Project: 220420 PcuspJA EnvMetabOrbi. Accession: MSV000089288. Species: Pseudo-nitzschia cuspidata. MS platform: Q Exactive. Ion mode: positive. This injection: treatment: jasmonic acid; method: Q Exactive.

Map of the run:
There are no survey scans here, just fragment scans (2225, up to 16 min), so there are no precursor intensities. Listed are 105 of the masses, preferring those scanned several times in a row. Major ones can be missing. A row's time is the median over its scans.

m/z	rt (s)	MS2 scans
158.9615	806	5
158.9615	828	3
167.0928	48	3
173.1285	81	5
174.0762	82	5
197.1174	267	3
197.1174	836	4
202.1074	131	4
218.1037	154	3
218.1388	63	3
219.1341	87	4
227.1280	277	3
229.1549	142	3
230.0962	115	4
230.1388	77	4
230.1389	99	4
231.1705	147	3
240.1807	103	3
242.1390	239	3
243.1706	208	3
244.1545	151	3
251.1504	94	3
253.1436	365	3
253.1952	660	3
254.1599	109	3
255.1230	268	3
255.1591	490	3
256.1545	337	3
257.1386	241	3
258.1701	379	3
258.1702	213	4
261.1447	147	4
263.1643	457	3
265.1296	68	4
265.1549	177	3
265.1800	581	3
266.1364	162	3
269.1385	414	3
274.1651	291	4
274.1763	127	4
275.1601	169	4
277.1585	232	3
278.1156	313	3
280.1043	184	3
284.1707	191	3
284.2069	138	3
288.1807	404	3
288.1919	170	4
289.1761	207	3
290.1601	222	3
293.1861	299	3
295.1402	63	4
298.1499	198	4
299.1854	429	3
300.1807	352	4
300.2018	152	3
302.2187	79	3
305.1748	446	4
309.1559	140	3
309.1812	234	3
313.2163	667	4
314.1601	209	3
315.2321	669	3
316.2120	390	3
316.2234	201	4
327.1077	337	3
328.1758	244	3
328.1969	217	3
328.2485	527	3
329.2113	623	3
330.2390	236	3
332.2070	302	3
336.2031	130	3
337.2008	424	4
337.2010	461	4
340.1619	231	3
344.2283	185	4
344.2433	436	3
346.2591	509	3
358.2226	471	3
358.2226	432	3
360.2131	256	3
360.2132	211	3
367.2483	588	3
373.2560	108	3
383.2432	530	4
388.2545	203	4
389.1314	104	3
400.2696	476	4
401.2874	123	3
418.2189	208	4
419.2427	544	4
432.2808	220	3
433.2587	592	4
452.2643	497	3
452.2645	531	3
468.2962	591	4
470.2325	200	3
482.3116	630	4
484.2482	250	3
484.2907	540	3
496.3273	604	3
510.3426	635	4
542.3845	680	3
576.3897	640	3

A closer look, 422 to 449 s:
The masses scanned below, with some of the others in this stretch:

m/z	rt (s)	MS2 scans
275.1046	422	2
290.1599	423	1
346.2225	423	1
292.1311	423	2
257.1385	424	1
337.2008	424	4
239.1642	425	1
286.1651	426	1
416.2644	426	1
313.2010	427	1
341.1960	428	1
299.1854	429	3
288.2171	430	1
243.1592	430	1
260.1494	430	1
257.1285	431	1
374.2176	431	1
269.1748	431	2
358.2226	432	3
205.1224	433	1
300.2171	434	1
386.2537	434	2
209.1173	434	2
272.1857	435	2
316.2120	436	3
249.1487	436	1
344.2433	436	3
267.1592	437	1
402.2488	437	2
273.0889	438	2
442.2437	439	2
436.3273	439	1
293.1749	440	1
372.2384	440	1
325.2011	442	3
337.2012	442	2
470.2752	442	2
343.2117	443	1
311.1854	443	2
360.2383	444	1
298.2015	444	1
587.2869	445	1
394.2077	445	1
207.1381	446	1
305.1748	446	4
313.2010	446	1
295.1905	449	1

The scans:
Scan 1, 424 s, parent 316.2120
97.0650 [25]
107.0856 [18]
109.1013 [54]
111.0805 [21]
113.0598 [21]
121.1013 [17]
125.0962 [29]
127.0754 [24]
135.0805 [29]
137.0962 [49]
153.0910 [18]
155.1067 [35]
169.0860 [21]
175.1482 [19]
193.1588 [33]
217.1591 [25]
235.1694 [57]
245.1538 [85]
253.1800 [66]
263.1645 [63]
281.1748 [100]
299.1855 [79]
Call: Composition C16H30NO5+; not identified further. (p = 1.00).
Annotated peaks:
- 97.0650 = C6H9O+
- 107.0856 = C8H11+
- 109.1013 = C8H13+
- 111.0805 = C7H11O+
- 113.0598 = C6H9O2+
- 125.0962 = C8H13O+
- 127.0754 = C7H11O2+
- 135.0805 = C9H11O+
- 137.0962 = C9H13O+
- 153.0910 = C9H13O2+
- 155.1067 = C9H15O2+
- 169.0860 = C9H13O3+
- 175.1482 = C13H19+
- 193.1588 = C13H21O+
- 217.1591 = C15H21O+
- 235.1694 = C15H23O2+
- 245.1538 = C16H21O2+
- 253.1800 = C15H25O3+ (loss of CH5NO2)
- 263.1645 = C16H23O3+ (loss of 2 H2O + NH3)
- 281.1748 = C16H25O4+ (loss of H2O + NH3)
- 299.1855 = C16H27O5+ (loss of NH3)

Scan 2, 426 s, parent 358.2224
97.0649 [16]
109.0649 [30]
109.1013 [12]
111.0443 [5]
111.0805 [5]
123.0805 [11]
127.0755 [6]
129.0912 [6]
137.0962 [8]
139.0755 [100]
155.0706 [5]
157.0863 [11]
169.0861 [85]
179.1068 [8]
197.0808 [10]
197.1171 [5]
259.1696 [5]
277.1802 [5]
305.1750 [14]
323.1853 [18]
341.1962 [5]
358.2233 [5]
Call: Composition C18H32NO6+; not identified further. (p = 1.00).
Annotated peaks:
- 97.0649 = C6H9O+
- 109.0649 = C7H9O+
- 109.1013 = C8H13+
- 111.0443 = C6H7O2+
- 111.0805 = C7H11O+
- 127.0755 = C7H11O2+
- 129.0912 = C7H13O2+
- 137.0962 = C9H13O+
- 139.0755 = C8H11O2+
- 155.0706 = C8H11O3+
- 157.0863 = C8H13O3+
- 169.0861 = C9H13O3+
- 179.1068 = C11H15O2+
- 197.0808 = C10H13O4+
- 197.1171 = C11H17O3+
- 259.1696 = C17H23O2+
- 277.1802 = C17H25O3+
- 305.1750 = C18H25O4+ (loss of 2 H2O + NH3)
- 323.1853 = C18H27O5+ (loss of H2O + NH3)
- 341.1962 = C18H29O6+ (loss of NH3)
- 358.2233 = C18H32NO6+ precursor

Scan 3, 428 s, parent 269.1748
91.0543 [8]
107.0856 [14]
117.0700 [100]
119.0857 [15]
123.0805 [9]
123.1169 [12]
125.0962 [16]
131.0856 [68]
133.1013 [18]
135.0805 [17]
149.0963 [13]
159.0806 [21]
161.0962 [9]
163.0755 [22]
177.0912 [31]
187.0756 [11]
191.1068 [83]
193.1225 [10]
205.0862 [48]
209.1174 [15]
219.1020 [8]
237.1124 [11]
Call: Composition C15H25O4+; not identified further. (p = 0.99).
Annotated peaks:
- 91.0543 = C7H7+
- 107.0856 = C8H11+
- 117.0700 = C9H9+
- 119.0857 = C9H11+
- 123.1169 = C9H15+
- 125.0962 = C8H13O+
- 135.0805 = C9H11O+
- 149.0963 = C10H13O+
- 191.1068 = C12H15O2+
- 193.1225 = C12H17O2+ (loss of C3H8O2)
- 209.1174 = C12H17O3+ (loss of C3H8O)

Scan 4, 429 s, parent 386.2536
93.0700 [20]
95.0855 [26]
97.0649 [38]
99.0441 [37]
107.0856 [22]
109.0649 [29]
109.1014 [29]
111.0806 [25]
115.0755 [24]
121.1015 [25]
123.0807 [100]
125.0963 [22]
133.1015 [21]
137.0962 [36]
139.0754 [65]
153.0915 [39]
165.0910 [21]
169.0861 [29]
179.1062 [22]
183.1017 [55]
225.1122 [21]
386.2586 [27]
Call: Likely formula C20H32O6 ([M+NH4]+, ion C20H36NO6+). (p = 0.92).
Annotated peaks:
- 93.0700 = C7H9+
- 95.0855 = C7H11+
- 97.0649 = C6H9O+
- 99.0441 = C5H7O2+
- 107.0856 = C8H11+
- 109.0649 = C7H9O+
- 109.1014 = C8H13+
- 111.0806 = C7H11O+
- 115.0755 = C6H11O2+
- 125.0963 = C8H13O+
- 137.0962 = C9H13O+
- 139.0754 = C8H11O2+
- 153.0915 = C9H13O2+
- 165.0910 = C10H13O2+
- 169.0861 = C9H13O3+
- 179.1062 = C11H15O2+
- 183.1017 = C10H15O3+
- 225.1122 = C12H17O4+
- 386.2586 = C20H36NO6+ precursor

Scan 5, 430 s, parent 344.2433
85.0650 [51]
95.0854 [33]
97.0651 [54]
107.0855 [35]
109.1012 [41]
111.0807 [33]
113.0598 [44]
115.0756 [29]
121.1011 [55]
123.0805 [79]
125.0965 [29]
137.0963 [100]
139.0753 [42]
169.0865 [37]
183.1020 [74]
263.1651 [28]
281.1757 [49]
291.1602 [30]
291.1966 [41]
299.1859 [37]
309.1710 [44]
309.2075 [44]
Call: Likely formula C18H30O5 ([M+NH4]+, ion C18H34NO5+). (p = 0.96).
Annotated peaks:
- 85.0650 = C5H9O+
- 95.0854 = C7H11+
- 97.0651 = C6H9O+
- 107.0855 = C8H11+
- 109.1012 = C8H13+
- 111.0807 = C7H11O+
- 113.0598 = C6H9O2+
- 115.0756 = C6H11O2+
- 125.0965 = C8H13O+
- 137.0963 = C9H13O+
- 139.0753 = C8H11O2+
- 169.0865 = C9H13O3+
- 183.1020 = C10H15O3+
- 263.1651 = C16H23O3+
- 281.1757 = C16H25O4+
- 291.1966 = C18H27O3+ (loss of 2 H2O + NH3)
- 299.1859 = C16H27O5+ (loss of C2H7N)

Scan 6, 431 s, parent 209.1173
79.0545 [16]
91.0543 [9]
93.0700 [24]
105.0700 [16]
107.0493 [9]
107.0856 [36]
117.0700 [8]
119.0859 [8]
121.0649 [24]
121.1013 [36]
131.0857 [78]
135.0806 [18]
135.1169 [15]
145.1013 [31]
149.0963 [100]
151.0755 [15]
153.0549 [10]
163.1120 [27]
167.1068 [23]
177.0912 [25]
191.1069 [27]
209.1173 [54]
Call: Composition C12H17O3+; not identified further. (p = 1.00).
Annotated peaks:
- 79.0545 = C6H7+
- 91.0543 = C7H7+
- 93.0700 = C7H9+
- 105.0700 = C8H9+
- 107.0493 = C7H7O+
- 107.0856 = C8H11+
- 117.0700 = C9H9+ (loss of C3H8O3)
- 119.0859 = C9H11+ (loss of C3H6O3)
- 121.0649 = C8H9O+ (loss of C4H8O2)
- 135.0806 = C9H11O+ (loss of C3H6O2)
- 135.1169 = C10H15+ (loss of C2H2O3)
- 145.1013 = C11H13+ (loss of CH2O2 + H2O)
- 149.0963 = C10H13O+ (loss of C2H4O2)
- 151.0755 = C9H11O2+ (loss of C3H6O)
- 153.0549 = C8H9O3+ (loss of C4H8)
- 163.1120 = C11H15O+ (loss of CH2O2)
- 167.1068 = C10H15O2+ (loss of C2H2O)
- 177.0912 = C11H13O2+ (loss of CH4O)
- 191.1069 = C12H15O2+ (loss of H2O)
- 209.1173 = C12H17O3+ precursor

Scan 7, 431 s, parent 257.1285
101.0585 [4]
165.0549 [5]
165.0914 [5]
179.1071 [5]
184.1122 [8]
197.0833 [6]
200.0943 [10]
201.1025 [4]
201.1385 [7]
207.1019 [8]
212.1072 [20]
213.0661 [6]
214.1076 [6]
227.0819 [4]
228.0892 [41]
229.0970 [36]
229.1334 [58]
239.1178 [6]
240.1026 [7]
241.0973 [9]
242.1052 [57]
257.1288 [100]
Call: Composition C15H17N2O2+; not identified further. (p = 1.00).
Annotated peaks:
- 165.0914 = C10H13O2+ (loss of C5H4N2)
- 179.1071 = C11H15O2+ (loss of C4H2N2)
- 184.1122 = C13H14N+ (loss of C2H3NO2)
- 197.0833 = C13H11NO+•
- 200.0943 = C12H12N2O+•
- 201.1025 = C12H13N2O+ (loss of C3H4O)
- 201.1385 = C13H17N2+ (loss of C2O2)
- 212.1072 = C14H14NO+ (loss of CH3NO)
- 213.0661 = C12H9N2O2+ (loss of C3H8)
- 227.0819 = C13H11N2O2+ (loss of C2H6)
- 228.0892 = C13H12N2O2+•
- 229.0970 = C13H13N2O2+ (loss of C2H4)
- 229.1334 = C14H17N2O+ (loss of CO)
- 239.1178 = C15H15N2O+ (loss of H2O)
- 240.1026 = C15H14NO2+ (loss of NH3)
- 241.0973 = C14H13N2O2+ (loss of CH4)
- 242.1052 = C14H14N2O2+•
- 257.1288 = C15H17N2O2+ precursor

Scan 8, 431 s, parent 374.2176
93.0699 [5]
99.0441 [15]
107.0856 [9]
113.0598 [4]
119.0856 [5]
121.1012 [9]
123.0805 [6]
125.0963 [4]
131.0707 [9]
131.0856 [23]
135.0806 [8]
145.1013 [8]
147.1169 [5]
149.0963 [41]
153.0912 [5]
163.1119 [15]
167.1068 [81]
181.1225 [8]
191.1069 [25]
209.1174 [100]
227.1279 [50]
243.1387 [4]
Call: Tentative composition C18H32NO7+. (p = 0.79).
Annotated peaks:
- 93.0699 = C7H9+
- 99.0441 = C5H7O2+
- 107.0856 = C8H11+
- 113.0598 = C6H9O2+
- 119.0856 = C9H11+
- 125.0963 = C8H13O+
- 131.0707 = C6H11O3+
- 135.0806 = C9H11O+
- 145.1013 = C11H13+
- 147.1169 = C11H15+
- 149.0963 = C10H13O+
- 153.0912 = C9H13O2+
- 163.1119 = C11H15O+
- 167.1068 = C10H15O2+
- 181.1225 = C11H17O2+
- 191.1069 = C12H15O2+
- 209.1174 = C12H17O3+
- 227.1279 = C12H19O4+
- 243.1387 = C16H19O2+

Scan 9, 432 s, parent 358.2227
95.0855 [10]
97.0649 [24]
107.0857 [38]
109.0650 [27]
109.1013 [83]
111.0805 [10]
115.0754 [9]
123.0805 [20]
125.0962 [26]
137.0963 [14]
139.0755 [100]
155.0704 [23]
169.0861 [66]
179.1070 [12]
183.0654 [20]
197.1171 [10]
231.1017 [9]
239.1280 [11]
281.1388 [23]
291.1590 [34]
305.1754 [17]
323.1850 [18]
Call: Composition C18H32NO6+; not identified further. (p = 1.00).
Annotated peaks:
- 95.0855 = C7H11+
- 97.0649 = C6H9O+
- 107.0857 = C8H11+
- 109.0650 = C7H9O+
- 109.1013 = C8H13+
- 111.0805 = C7H11O+
- 115.0754 = C6H11O2+
- 125.0962 = C8H13O+
- 137.0963 = C9H13O+
- 139.0755 = C8H11O2+
- 155.0704 = C8H11O3+
- 169.0861 = C9H13O3+
- 179.1070 = C11H15O2+
- 183.0654 = C9H11O4+
- 197.1171 = C11H17O3+
- 239.1280 = C13H19O4+
- 281.1388 = C15H21O5+
- 291.1590 = C17H23O4+
- 305.1754 = C18H25O4+ (loss of 2 H2O + NH3)
- 323.1850 = C18H27O5+ (loss of H2O + NH3)

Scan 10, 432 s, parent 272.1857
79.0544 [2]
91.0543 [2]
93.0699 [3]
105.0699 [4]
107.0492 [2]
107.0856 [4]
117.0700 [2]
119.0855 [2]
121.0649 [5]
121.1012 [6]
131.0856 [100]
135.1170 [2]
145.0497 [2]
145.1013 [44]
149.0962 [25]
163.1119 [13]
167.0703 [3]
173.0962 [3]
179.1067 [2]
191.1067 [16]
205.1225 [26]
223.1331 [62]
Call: Likely formula C14H22O4 ([M+NH4]+, ion C14H26NO4+). (p = 0.99).
Annotated peaks:
- 107.0856 = C8H11+
- 121.0649 = C8H9O+
- 145.1013 = C11H13+
- 149.0962 = C10H13O+
- 163.1119 = C11H15O+
- 191.1067 = C12H15O2+
- 205.1225 = C13H17O2+
- 223.1331 = C13H19O3+
Ranked candidates for C14H22O4 [M+NH4]+:
- COC(=O)CC1CCC(=O)C1CC=CC(C)OC (0.10)
- not listed (0.90)

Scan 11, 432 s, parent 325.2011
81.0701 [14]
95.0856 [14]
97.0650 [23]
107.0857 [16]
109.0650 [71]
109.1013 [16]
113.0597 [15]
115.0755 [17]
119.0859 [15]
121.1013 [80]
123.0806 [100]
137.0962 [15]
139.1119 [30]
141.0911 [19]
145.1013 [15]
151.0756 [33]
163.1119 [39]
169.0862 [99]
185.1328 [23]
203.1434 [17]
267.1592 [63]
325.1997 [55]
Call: Composition C18H29O5+; not identified further. (p = 0.99).
Annotated peaks:
- 81.0701 = C6H9+
- 95.0856 = C7H11+
- 97.0650 = C6H9O+
- 107.0857 = C8H11+
- 109.0650 = C7H9O+
- 109.1013 = C8H13+
- 113.0597 = C6H9O2+
- 115.0755 = C6H11O2+
- 119.0859 = C9H11+
- 137.0962 = C9H13O+
- 139.1119 = C9H15O+
- 141.0911 = C8H13O2+
- 145.1013 = C11H13+
- 151.0756 = C9H11O2+
- 163.1119 = C11H15O+
- 169.0862 = C9H13O3+
- 203.1434 = C14H19O+
- 267.1592 = C15H23O4+ (loss of C3H6O)
- 325.1997 = C18H29O5+ precursor

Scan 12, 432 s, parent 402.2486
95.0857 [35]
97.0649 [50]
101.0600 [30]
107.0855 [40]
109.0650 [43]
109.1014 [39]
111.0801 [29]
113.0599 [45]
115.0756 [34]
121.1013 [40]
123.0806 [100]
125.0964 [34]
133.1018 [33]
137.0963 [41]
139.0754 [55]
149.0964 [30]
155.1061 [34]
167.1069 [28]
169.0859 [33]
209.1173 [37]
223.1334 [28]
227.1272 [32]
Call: Tentative composition C20H36NO7+. (p = 0.59).
Annotated peaks:
- 95.0857 = C7H11+
- 97.0649 = C6H9O+
- 101.0600 = C5H9O2+
- 107.0855 = C8H11+
- 109.0650 = C7H9O+
- 109.1014 = C8H13+
- 111.0801 = C7H11O+
- 113.0599 = C6H9O2+
- 115.0756 = C6H11O2+
- 125.0964 = C8H13O+
- 137.0963 = C9H13O+
- 139.0754 = C8H11O2+
- 149.0964 = C10H13O+
- 155.1061 = C9H15O2+
- 167.1069 = C10H15O2+
- 169.0859 = C9H13O3+
- 209.1173 = C12H17O3+
- 223.1334 = C13H19O3+
- 227.1272 = C12H19O4+

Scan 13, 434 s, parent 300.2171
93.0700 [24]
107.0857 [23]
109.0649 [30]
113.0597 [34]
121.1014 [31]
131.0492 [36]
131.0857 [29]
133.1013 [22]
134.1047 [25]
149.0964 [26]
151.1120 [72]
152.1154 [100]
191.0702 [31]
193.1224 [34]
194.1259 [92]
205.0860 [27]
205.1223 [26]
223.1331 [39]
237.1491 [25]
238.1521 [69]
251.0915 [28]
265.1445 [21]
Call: By mass alone: 151.1120 C10H15O+, 113.0597 C6H9O2+, 109.0649 C7H9O+, 107.0857 C8H11+, 93.0700 C7H9+. No confident formula. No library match.

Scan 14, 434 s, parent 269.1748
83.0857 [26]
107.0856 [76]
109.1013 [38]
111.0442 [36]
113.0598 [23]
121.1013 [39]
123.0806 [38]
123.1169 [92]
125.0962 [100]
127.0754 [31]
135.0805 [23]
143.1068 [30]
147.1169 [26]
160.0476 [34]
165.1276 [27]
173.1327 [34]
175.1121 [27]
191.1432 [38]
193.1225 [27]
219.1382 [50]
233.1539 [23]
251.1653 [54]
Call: Composition C15H25O4+; not identified further. (p = 1.00).
Annotated peaks:
- 83.0857 = C6H11+
- 107.0856 = C8H11+
- 109.1013 = C8H13+
- 111.0442 = C6H7O2+
- 113.0598 = C6H9O2+
- 123.1169 = C9H15+
- 125.0962 = C8H13O+
- 127.0754 = C7H11O2+
- 135.0805 = C9H11O+
- 143.1068 = C8H15O2+
- 147.1169 = C11H15+
- 165.1276 = C11H17O+
- 173.1327 = C13H17+
- 175.1121 = C12H15O+
- 191.1432 = C13H19O+ (loss of C2H6O3)
- 193.1225 = C12H17O2+ (loss of C3H8O2)
- 219.1382 = C14H19O2+
- 233.1539 = C15H21O2+ (loss of 2 H2O)
- 251.1653 = C15H23O3+ (loss of H2O)

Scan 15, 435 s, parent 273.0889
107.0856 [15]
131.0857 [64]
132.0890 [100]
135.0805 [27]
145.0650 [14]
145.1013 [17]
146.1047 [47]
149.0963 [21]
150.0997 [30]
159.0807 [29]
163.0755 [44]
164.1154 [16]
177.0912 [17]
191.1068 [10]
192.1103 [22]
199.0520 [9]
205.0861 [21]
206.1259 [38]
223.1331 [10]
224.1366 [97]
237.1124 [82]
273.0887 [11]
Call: Tentative composition C13H18ClO4+. A better scan would help confirm this.

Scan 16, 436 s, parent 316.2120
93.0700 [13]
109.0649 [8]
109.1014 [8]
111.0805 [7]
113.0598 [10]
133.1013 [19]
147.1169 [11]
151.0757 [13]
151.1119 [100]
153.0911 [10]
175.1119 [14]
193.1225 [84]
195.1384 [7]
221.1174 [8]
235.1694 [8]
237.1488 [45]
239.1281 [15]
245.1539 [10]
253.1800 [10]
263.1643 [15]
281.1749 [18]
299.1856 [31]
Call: Likely formula C16H26O5 ([M+NH4]+, ion C16H30NO5+). (p = 0.97).
Annotated peaks:
- 93.0700 = C7H9+
- 109.0649 = C7H9O+
- 109.1014 = C8H13+
- 111.0805 = C7H11O+
- 113.0598 = C6H9O2+
- 147.1169 = C11H15+
- 151.0757 = C9H11O2+
- 151.1119 = C10H15O+
- 153.0911 = C9H13O2+
- 195.1384 = C12H19O2+
- 221.1174 = C13H17O3+
- 235.1694 = C15H23O2+
- 237.1488 = C14H21O3+
- 239.1281 = C13H19O4+
- 245.1539 = C16H21O2+
- 253.1800 = C15H25O3+ (loss of CH5NO2)
- 263.1643 = C16H23O3+ (loss of 2 H2O + NH3)
- 281.1749 = C16H25O4+ (loss of H2O + NH3)
- 299.1856 = C16H27O5+ (loss of NH3)
Ranked candidates for C16H26O5 [M+NH4]+:
- CCC=CCC1C(=O)CCC1CC(=O)OCCOCCO (0.17)
- not listed (0.83)

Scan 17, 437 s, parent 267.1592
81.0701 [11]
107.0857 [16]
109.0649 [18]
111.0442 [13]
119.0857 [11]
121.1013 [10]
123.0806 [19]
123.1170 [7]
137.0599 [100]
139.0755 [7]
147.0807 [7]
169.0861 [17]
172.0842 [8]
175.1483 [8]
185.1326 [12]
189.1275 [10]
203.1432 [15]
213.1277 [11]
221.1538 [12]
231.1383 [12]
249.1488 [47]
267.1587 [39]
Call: Composition C15H23O4+; not identified further. (p = 1.00).
Annotated peaks:
- 81.0701 = C6H9+
- 107.0857 = C8H11+
- 109.0649 = C7H9O+
- 111.0442 = C6H7O2+
- 119.0857 = C9H11+
- 123.1170 = C9H15+
- 137.0599 = C8H9O2+
- 139.0755 = C8H11O2+
- 147.0807 = C10H11O+
- 169.0861 = C9H13O3+ (loss of C6H10O)
- 175.1483 = C13H19+ (loss of C2H4O4)
- 185.1326 = C14H17+
- 189.1275 = C13H17O+ (loss of C2H6O3)
- 203.1432 = C14H19O+ (loss of CH2O2 + H2O)
- 213.1277 = C15H17O+ (loss of 3 H2O)
- 221.1538 = C14H21O2+ (loss of CH2O2)
- 231.1383 = C15H19O2+ (loss of 2 H2O)
- 249.1488 = C15H21O3+ (loss of H2O)
- 267.1587 = C15H23O4+ precursor

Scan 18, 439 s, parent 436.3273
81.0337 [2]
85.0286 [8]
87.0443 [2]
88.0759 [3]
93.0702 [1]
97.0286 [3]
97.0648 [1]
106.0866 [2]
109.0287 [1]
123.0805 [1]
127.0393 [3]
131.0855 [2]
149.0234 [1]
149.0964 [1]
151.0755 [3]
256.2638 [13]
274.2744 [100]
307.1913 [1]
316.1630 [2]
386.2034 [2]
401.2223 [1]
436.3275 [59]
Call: Likely formula C22H45NO7 ([M+H]+, ion C22H46NO7+). (p = 0.86).
Annotated peaks:
- 85.0286 = C4H5O2+
- 256.2638 = C16H34NO+
- 274.2744 = C16H36NO2+
- 436.3275 = C22H46NO7+ precursor

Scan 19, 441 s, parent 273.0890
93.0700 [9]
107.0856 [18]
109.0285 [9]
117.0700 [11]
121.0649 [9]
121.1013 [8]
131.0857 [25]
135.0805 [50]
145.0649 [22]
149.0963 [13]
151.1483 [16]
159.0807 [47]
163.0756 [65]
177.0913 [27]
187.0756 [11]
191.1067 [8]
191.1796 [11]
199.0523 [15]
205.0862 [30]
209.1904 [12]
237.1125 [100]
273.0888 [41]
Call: Likely formula C13H17ClO4 ([M+H]+, ion C13H18ClO4+). (p = 0.82).
Annotated peaks:
- 93.0700 = C7H9+
- 107.0856 = C8H11+
- 109.0285 = C6H5O2+
- 117.0700 = C9H9+
- 121.0649 = C8H9O+
- 135.0805 = C9H11O+
- 145.0649 = C10H9O+
- 149.0963 = C10H13O+
- 159.0807 = C11H11O+
- 163.0756 = C10H11O2+
- 177.0913 = C11H13O2+ (loss of C2H5ClO2)
- 187.0756 = C12H11O2+
- 191.1067 = C12H15O2+ (loss of CH3ClO2)
- 199.0523 = C10H12ClO2+ (loss of C3H6O2)
- 205.0862 = C12H13O3+
- 237.1125 = C13H17O4+ (loss of HCl)
- 273.0888 = C13H18ClO4+ precursor

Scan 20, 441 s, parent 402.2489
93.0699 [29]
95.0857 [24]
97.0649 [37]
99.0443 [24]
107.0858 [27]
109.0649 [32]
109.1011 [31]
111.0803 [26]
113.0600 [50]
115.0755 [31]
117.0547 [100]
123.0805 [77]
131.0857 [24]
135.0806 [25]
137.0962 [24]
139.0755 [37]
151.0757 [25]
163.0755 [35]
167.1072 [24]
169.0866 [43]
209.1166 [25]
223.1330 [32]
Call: Tentative composition C20H36NO7+. (p = 0.57).
Annotated peaks:
- 93.0699 = C7H9+
- 95.0857 = C7H11+
- 97.0649 = C6H9O+
- 99.0443 = C5H7O2+
- 107.0858 = C8H11+
- 109.0649 = C7H9O+
- 109.1011 = C8H13+
- 111.0803 = C7H11O+
- 113.0600 = C6H9O2+
- 115.0755 = C6H11O2+
- 117.0547 = C5H9O3+
- 135.0806 = C9H11O+
- 137.0962 = C9H13O+
- 139.0755 = C8H11O2+
- 151.0757 = C9H11O2+
- 163.0755 = C10H11O2+
- 167.1072 = C10H15O2+
- 169.0866 = C9H13O3+
- 209.1166 = C12H17O3+
- 223.1330 = C13H19O3+
Ranked candidates for C20H32O7 [M+NH4]+:
- CCCCC(O)C=CC(=O)OC1C(C)OC2(CO)CC(C)C(=O)OC2C1C (0.06)
- Botcinin E, CCCCC(O)C=CC(=O)OC1C(C)OC2(C)C(O)C(C)C(=O)OC2C1C (0.06)
- not listed (0.88)

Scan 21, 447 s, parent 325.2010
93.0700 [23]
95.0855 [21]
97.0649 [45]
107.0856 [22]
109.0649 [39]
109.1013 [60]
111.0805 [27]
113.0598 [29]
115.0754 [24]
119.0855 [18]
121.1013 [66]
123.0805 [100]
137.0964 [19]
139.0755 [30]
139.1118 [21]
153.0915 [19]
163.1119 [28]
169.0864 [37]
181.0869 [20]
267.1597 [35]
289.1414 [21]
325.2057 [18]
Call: Composition C18H29O5+; not identified further. (p = 0.99).
Annotated peaks:
- 93.0700 = C7H9+
- 95.0855 = C7H11+
- 97.0649 = C6H9O+
- 107.0856 = C8H11+
- 109.0649 = C7H9O+
- 109.1013 = C8H13+
- 111.0805 = C7H11O+
- 113.0598 = C6H9O2+
- 115.0754 = C6H11O2+
- 119.0855 = C9H11+
- 137.0964 = C9H13O+
- 139.0755 = C8H11O2+
- 139.1118 = C9H15O+
- 153.0915 = C9H13O2+
- 163.1119 = C11H15O+
- 169.0864 = C9H13O3+
- 181.0869 = C10H13O3+
- 267.1597 = C15H23O4+ (loss of C3H6O)

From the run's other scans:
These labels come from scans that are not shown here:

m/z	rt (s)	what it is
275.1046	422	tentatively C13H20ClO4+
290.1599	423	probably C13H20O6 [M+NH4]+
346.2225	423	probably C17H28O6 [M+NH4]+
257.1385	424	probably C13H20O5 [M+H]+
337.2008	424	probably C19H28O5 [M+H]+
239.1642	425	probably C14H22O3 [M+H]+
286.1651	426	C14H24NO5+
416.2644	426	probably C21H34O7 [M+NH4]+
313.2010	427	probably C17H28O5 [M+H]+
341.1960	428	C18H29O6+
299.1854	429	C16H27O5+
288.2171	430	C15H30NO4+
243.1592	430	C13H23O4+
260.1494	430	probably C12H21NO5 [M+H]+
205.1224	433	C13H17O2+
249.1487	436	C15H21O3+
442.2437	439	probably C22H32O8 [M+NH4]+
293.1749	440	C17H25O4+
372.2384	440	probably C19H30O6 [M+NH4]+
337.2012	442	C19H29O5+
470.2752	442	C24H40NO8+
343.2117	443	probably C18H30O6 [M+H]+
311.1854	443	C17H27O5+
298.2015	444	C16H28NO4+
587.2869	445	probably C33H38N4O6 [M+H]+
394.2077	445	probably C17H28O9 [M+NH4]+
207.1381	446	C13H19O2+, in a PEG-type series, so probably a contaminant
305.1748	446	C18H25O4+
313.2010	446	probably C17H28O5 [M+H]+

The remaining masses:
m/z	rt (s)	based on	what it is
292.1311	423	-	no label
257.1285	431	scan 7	C15H17N2O2+
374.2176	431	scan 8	tentatively C18H32NO7+
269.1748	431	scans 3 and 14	C15H25O4+
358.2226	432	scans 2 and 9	C18H32NO6+
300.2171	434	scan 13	no label
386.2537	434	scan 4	probably C20H32O6 [M+NH4]+
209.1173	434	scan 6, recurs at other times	C12H17O3+ (perhaps background, or a peak's tail)
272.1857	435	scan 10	probably C14H22O4 [M+NH4]+, in a PEG-type series, so probably a contaminant
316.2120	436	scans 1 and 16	probably C16H26O5 [M+NH4]+, in a PEG-type series, so probably a contaminant
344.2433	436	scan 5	probably C18H30O5 [M+NH4]+
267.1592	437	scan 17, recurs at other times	C15H23O4+ (perhaps background, or a peak's tail)
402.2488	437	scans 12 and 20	tentatively C20H36NO7+
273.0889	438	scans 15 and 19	probably C13H17ClO4 [M+H]+
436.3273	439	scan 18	probably C22H45NO7 [M+H]+
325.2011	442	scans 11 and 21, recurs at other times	C18H29O5+ (perhaps background, or a peak's tail)
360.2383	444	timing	probably [M+NH4]+ of the molecule that gives 343.2117 (C18H30O6)
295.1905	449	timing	probably [M+H-H2O]+ of the molecule that gives 313.2010 (C17H28O5)

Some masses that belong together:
- At 443 s, 2 masses probably come from one molecule, C18H30O6: 343.2117 [M+H]+ and 360.2383 [M+NH4]+.
- At 446 s, 2 masses probably come from one molecule, C17H28O5: 313.2010 [M+H]+ and 295.1905 [M+H-H2O]+.